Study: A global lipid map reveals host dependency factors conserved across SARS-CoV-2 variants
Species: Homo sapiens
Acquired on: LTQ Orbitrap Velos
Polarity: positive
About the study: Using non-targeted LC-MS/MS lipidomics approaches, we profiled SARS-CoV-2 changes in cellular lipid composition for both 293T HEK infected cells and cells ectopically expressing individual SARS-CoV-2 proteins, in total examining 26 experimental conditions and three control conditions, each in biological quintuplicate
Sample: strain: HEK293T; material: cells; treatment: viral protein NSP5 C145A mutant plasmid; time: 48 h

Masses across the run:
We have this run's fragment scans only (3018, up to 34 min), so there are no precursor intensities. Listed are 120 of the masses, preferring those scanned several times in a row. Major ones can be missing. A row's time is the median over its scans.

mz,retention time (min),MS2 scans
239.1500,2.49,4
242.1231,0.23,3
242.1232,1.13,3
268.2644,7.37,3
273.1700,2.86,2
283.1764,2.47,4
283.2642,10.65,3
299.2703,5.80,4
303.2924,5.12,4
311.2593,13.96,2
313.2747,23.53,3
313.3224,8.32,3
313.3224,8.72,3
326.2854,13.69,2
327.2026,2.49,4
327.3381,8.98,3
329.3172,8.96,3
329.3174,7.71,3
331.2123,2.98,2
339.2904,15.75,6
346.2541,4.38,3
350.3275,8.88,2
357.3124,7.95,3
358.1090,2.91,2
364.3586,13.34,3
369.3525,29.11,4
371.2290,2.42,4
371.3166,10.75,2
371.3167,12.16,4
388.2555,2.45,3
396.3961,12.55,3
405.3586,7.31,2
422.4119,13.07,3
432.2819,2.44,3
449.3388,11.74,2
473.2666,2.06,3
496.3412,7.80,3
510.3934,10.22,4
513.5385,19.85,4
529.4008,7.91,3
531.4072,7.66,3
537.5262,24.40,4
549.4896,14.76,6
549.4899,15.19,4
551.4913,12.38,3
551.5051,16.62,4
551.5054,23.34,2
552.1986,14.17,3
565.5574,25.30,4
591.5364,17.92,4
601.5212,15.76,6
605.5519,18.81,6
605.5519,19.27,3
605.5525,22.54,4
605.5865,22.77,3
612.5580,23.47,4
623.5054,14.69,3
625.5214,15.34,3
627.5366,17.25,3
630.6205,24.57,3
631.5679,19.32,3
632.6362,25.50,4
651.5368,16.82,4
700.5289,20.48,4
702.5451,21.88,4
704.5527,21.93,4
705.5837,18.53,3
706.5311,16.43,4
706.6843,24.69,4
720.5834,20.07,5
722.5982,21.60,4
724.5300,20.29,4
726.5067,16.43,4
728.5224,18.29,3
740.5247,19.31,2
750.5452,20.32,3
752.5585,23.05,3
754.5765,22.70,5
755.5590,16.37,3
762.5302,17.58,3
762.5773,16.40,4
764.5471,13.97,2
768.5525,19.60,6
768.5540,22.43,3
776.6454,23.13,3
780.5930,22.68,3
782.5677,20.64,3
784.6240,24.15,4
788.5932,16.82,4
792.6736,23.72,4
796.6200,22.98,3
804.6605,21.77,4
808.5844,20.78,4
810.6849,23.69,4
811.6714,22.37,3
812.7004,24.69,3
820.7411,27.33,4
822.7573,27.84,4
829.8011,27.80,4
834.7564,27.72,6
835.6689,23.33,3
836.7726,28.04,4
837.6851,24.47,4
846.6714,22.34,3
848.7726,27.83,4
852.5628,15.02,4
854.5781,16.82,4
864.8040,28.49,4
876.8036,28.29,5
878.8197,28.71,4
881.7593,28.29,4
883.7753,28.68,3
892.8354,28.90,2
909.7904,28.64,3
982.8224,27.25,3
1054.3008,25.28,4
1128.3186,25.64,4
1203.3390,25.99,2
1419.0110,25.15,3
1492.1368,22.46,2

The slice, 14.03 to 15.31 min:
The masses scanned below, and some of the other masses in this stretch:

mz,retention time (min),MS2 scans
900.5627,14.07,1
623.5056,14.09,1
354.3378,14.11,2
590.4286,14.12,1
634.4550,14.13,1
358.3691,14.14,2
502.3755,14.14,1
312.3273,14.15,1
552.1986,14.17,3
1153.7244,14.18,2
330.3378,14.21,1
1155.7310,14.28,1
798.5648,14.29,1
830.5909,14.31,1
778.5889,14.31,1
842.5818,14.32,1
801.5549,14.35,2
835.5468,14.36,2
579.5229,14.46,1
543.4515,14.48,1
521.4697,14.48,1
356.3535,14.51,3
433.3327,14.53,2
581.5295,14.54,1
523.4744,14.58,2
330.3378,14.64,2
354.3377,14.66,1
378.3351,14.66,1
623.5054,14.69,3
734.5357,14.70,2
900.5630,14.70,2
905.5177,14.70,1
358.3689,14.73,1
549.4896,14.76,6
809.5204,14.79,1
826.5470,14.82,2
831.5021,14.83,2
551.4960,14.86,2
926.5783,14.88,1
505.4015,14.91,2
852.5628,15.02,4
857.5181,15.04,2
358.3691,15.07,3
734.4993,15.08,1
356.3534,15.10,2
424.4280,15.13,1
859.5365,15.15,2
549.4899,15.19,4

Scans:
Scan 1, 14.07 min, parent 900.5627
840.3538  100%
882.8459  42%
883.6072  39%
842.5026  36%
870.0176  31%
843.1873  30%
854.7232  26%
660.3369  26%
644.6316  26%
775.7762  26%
Ion formula probably C47H83NO13P+. Another ion of the same compound would help confirm this. Some main peaks are unassigned, so the spectrum may be mixed.

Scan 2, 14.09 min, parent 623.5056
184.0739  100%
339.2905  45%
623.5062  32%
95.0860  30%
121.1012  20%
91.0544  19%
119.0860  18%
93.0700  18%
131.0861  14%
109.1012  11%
Formula candidates: C41H67O4+, score 0.83. Under C41H67O4+: fragments: 339.2905 C21H39O3+, 131.0861 C10H11+, 121.1012 C9H13+, 119.0860 C9H11+, 109.1012 C8H13+, 95.0860 C7H11+, 93.0700 C7H9+, 91.0544 C7H7+. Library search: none.

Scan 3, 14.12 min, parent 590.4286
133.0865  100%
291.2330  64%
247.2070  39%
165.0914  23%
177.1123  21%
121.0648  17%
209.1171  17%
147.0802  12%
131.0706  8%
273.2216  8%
[M+NH4]+ of C31H56O9; a weak lead is CCCCCCCCCc1ccc(OCCOCCOCCOCCOCCOCCOCCOCCO)cc1 or something close to it.
Possible structures for C31H56O9 [M+NH4]+ (probability): CCCCCCCCCc1ccc(OCCOCCOCCOCCOCCOCCOCCOCCO)cc1 34% | CCC(C)CCC(CC)c1ccc(OCCOCCOCCOCCOCCOCCOCCOCCO)cc1 4% | CCCCCCC(C)(C)c1ccc(OCCOCCOCCOCCOCCOCCOCCOCCO)cc1 4% | CCCCC(CCCC)c1ccc(OCCOCCOCCOCCOCCOCCOCCOCCO)cc1 3% | something else 55%
Annotated peaks: 291.2330 = C19H31O2+ | 273.2216 = C19H29O+ | 247.2070 = C17H27O+ | 209.1171 = C12H17O3+ | 165.0914 = C10H13O2+ | 147.0802 = C10H11O+ | 131.0706 = C6H11O3+ | 121.0648 = C8H9O+

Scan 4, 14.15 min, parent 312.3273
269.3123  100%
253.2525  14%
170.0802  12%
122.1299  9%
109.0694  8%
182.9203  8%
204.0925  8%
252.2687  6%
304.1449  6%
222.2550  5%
Ion formula probably C20H42NO+. Another ion of the same compound would help confirm this. Some main peaks are unassigned, so the spectrum may be mixed.

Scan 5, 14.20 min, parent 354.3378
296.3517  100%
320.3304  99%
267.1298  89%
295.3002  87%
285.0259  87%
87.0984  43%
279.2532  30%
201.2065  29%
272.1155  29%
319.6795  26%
Ion formula probably C22H44NO2+. Some main peaks are unassigned, so the spectrum may be mixed.

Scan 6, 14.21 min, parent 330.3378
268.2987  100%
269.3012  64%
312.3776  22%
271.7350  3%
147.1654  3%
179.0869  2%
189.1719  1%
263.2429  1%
Ion formula probably C20H44NO2+. A better scan would help confirm this.

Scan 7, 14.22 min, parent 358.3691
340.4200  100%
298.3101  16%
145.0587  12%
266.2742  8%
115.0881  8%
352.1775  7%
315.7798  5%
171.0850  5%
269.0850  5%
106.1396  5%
Ion formula probably C22H48NO2+.

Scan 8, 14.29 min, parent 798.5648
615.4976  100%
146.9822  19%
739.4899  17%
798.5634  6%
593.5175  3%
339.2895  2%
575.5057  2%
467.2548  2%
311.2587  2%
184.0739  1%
Ion C42H82NNaO9P+, likely [M+Na]+ of C42H82NO9P; structure open.
Annotated peaks: 798.5634 = precursor | 739.4899 = C39H73NaO9P+ (C3H9N lost) | 615.4976 = C37H68NaO5+ (C5H14NO4P lost) | 146.9822 = C2H5NaO4P+

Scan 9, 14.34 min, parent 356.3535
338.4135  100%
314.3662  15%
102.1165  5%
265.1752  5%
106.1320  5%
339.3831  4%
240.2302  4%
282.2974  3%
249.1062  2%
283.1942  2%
Composition C22H46NO2+; not identified further. Some main peaks are unassigned, so the spectrum may be mixed.

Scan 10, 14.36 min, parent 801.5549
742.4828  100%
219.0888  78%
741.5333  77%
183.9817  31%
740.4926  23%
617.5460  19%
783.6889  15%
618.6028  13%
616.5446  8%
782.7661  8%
Mass differences fit C3H9N to 742.4828, C2H4O2 to 741.5333. Formula: undetermined. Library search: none.

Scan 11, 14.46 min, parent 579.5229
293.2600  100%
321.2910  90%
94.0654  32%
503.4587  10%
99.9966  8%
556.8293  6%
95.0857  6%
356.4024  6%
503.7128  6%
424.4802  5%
Fragments with one fitting formula: 95.0857 C7H11+, 94.0654 C6H8N+. Formula: undetermined. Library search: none.

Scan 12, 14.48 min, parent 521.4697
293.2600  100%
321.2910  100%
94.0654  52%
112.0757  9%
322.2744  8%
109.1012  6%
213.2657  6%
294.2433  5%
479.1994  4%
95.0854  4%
Formula candidates: C32H61N2O3+, score 0.74. If right, neutral C32H60N2O3, [M+H]+. Under C32H61N2O3+: assigned product ions: 322.2744 C20H36NO2+, 321.2910 C20H37N2O+, 294.2433 C18H32NO2+, 293.2600 C18H33N2O+, 112.0757 C6H10NO+, 109.1012 C8H13+, 95.0854 C7H11+, 94.0654 C6H8N+. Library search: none.

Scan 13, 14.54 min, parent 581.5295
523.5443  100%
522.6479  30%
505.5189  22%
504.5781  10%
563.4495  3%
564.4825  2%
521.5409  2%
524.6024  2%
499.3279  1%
Likely inorganic or metal-containing ion.

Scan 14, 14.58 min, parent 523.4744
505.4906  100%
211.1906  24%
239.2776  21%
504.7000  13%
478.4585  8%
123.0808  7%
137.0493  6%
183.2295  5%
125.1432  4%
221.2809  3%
Composition C33H63O4+; not identified further. A better scan would help confirm this. Some main peaks are unassigned, so the spectrum may be mixed.

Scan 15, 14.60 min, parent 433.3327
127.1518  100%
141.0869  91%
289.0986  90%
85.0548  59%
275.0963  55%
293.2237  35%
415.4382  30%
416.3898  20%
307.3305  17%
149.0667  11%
Ion formula probably C27H45O4+. A better scan would help confirm this. Some main peaks are unassigned, so the spectrum may be mixed.

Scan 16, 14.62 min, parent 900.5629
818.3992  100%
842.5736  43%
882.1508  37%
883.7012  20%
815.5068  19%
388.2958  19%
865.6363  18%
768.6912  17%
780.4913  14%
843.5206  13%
Ion formula probably C47H83NO13P+. A better scan would help confirm this. Some main peaks are unassigned, so the spectrum may be mixed.

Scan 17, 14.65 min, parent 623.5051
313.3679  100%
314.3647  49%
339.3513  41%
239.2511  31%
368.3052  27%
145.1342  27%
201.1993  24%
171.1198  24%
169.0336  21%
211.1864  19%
Ion formula probably C41H67O4+. A better scan would help confirm this. Some main peaks are unassigned, so the spectrum may be mixed.

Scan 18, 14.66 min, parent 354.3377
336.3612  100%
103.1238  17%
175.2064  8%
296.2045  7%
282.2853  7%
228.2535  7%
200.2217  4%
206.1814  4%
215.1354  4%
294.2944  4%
Ion formula probably C22H44NO2+. Some main peaks are unassigned, so the spectrum may be mixed.

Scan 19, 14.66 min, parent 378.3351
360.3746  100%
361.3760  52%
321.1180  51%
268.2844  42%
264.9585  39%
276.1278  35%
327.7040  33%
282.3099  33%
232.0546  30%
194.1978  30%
Ion formula probably C22H45NNaO2+. Another ion of the same compound would help confirm this. Some main peaks are unassigned, so the spectrum may be mixed.

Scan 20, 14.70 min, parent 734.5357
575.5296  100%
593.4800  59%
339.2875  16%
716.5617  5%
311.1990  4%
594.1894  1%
A weak lead: PS O-33:1, C39H76NO9P, [M+H]+.
Annotated peaks: 593.4800 = C36H65O6+ | 575.5296 = C37H69NO3+•

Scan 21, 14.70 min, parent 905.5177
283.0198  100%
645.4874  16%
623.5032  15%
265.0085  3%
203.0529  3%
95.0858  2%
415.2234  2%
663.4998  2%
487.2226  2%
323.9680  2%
Lipid PI 38:6 (C47H79O13P, [M+Na]+); chains and positions are not fixed.
Annotated peaks: 283.0198 = C6H13NaO9P+

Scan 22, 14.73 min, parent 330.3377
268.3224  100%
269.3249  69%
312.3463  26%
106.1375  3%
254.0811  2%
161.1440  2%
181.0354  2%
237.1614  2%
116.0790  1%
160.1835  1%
Ion formula probably C20H44NO2+. A better scan would help confirm this.

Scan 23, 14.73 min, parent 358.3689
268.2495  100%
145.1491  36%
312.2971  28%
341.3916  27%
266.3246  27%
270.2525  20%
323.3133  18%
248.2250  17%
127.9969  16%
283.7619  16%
Ion formula probably C22H48NO2+.

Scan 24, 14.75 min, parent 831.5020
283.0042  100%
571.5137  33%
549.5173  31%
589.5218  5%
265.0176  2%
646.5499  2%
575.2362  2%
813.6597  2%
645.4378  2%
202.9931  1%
Ion formula probably C41H77NaO13P+. A better scan would help confirm this.

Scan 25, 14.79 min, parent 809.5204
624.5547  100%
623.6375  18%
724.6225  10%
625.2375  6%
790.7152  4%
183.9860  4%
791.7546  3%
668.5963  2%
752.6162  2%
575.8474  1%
Ion formula probably C41H78O13P+. Another ion of the same compound would help confirm this.

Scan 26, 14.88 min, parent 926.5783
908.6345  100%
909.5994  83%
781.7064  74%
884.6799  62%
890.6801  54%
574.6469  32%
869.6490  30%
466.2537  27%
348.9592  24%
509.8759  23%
Ion formula probably C49H85NO13P+. A better scan would help confirm this. Some main peaks are unassigned, so the spectrum may be mixed.

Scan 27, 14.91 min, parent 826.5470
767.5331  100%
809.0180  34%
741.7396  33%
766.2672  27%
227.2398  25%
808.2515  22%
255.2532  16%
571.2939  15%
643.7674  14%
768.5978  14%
Ion formula probably C41H81NO13P+. Another ion of the same compound would help confirm this. Some main peaks are unassigned, so the spectrum may be mixed.

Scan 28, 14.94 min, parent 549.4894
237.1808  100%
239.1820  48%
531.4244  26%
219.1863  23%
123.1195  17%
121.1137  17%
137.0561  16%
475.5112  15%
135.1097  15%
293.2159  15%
Ion formula probably C35H65O4+. A better scan would help confirm this. Some main peaks are unassigned, so the spectrum may be mixed.

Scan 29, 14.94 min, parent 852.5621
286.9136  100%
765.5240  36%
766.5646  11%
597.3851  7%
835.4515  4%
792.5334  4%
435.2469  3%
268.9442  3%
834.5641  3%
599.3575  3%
Ion formula probably C43H83NO13P+. Another ion of the same compound would help confirm this. Some main peaks are unassigned, so the spectrum may be mixed.

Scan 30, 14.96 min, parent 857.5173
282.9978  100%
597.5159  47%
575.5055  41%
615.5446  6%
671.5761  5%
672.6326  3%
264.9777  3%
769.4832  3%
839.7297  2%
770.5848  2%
Ion formula probably C43H79NaO13P+. A better scan would help confirm this.

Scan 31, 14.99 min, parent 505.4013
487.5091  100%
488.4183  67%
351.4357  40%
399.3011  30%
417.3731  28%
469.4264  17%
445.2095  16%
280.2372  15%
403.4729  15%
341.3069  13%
Ion formula probably C30H53N2O4+. A better scan would help confirm this. Some main peaks are unassigned, so the spectrum may be mixed.

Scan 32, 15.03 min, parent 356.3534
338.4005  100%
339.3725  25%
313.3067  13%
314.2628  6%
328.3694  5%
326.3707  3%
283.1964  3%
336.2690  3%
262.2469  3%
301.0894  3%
Composition C22H46NO2+; not identified further. Some main peaks are unassigned, so the spectrum may be mixed.

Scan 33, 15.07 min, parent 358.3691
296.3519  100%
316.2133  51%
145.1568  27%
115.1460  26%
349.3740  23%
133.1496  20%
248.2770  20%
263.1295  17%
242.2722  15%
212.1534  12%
Ion formula probably C22H48NO2+.

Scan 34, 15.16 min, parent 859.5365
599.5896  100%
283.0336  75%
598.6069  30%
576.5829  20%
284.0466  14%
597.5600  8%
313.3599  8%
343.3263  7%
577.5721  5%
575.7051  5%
Ion formula probably C45H80O13P+. A better scan would help confirm this. Some main peaks are unassigned, so the spectrum may be mixed.

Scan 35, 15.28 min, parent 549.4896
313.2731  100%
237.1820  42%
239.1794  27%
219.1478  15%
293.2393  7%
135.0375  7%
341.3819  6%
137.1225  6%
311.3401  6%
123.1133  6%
Ion formula probably C35H65O4+.

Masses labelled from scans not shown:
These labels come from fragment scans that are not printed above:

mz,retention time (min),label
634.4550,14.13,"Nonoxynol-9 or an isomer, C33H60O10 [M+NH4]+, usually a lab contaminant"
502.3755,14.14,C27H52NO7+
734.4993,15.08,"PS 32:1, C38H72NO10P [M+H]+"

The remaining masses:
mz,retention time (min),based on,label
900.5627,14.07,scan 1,tentatively C47H83NO13P+ (the spectrum may be mixed)
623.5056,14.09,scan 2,unlabelled
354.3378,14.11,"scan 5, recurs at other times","tentatively C22H44NO2+ (the spectrum may be mixed) (perhaps background, or a peak's tail)"
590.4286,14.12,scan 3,"tentatively CCCCCCCCCc1ccc(OCCOCCOCCOCCOCCOCCOCCOCCO)cc1 or an isomer, C31H56O9 [M+NH4]+, usually a lab contaminant"
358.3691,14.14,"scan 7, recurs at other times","tentatively C22H48NO2+ (perhaps background, or a peak's tail)"
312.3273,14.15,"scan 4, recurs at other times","tentatively C20H42NO+ (the spectrum may be mixed) (perhaps background, or a peak's tail)"
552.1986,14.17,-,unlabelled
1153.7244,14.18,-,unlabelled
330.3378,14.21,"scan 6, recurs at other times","tentatively C20H44NO2+ (perhaps background, or a peak's tail)"
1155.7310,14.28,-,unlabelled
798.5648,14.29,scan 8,probably C42H82NO9P [M+Na]+
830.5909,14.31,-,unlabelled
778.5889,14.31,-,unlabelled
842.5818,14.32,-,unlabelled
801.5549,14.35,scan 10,unlabelled
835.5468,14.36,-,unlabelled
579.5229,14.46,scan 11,unlabelled
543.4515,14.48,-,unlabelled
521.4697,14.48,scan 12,unlabelled
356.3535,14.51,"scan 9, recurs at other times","probably C22H46NO2+ (the spectrum may be mixed) (perhaps background, or a peak's tail)"
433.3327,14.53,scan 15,tentatively C27H45O4+ (the spectrum may be mixed)
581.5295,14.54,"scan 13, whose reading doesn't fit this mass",unlabelled
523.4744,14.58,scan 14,probably C33H63O4+ (the spectrum may be mixed)
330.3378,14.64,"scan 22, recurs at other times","tentatively C20H44NO2+ (perhaps background, or a peak's tail)"
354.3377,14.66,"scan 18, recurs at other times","tentatively C22H44NO2+ (the spectrum may be mixed) (perhaps background, or a peak's tail)"
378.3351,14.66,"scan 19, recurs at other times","tentatively C22H45NNaO2+ (the spectrum may be mixed) (perhaps background, or a peak's tail)"
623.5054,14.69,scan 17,tentatively C41H67O4+ (the spectrum may be mixed)
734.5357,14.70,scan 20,"tentatively PS O-33:1, C39H76NO9P [M+H]+"
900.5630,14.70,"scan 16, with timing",probably [M+NH4]+ of the molecule that gives 905.5177 (PI 38:6)
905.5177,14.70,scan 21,"PI 38:6, C47H79O13P [M+Na]+"
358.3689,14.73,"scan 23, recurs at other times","tentatively C22H48NO2+ (perhaps background, or a peak's tail)"
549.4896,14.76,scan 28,tentatively C35H65O4+ (the spectrum may be mixed)
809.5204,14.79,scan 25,tentatively C41H78O13P+
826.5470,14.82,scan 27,tentatively C41H81NO13P+ (the spectrum may be mixed)
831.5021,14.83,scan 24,tentatively C41H77NaO13P+
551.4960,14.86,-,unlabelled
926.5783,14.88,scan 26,tentatively C49H85NO13P+ (the spectrum may be mixed)
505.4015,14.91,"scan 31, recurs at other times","tentatively C30H53N2O4+ (the spectrum may be mixed) (perhaps background, or a peak's tail)"
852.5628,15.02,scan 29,tentatively C43H83NO13P+ (the spectrum may be mixed)
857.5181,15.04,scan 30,tentatively C43H79NaO13P+
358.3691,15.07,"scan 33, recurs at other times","tentatively C22H48NO2+ (perhaps background, or a peak's tail)"
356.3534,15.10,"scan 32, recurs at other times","probably C22H46NO2+ (the spectrum may be mixed) (perhaps background, or a peak's tail)"
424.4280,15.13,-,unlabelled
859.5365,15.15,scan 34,tentatively C45H80O13P+ (the spectrum may be mixed)
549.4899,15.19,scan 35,tentatively C35H65O4+

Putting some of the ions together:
- At 14.70 min, 2 masses probably come from one molecule, PI 38:6 (C47H79O13P): 905.5177 [M+Na]+ and 900.5630 [M+NH4]+.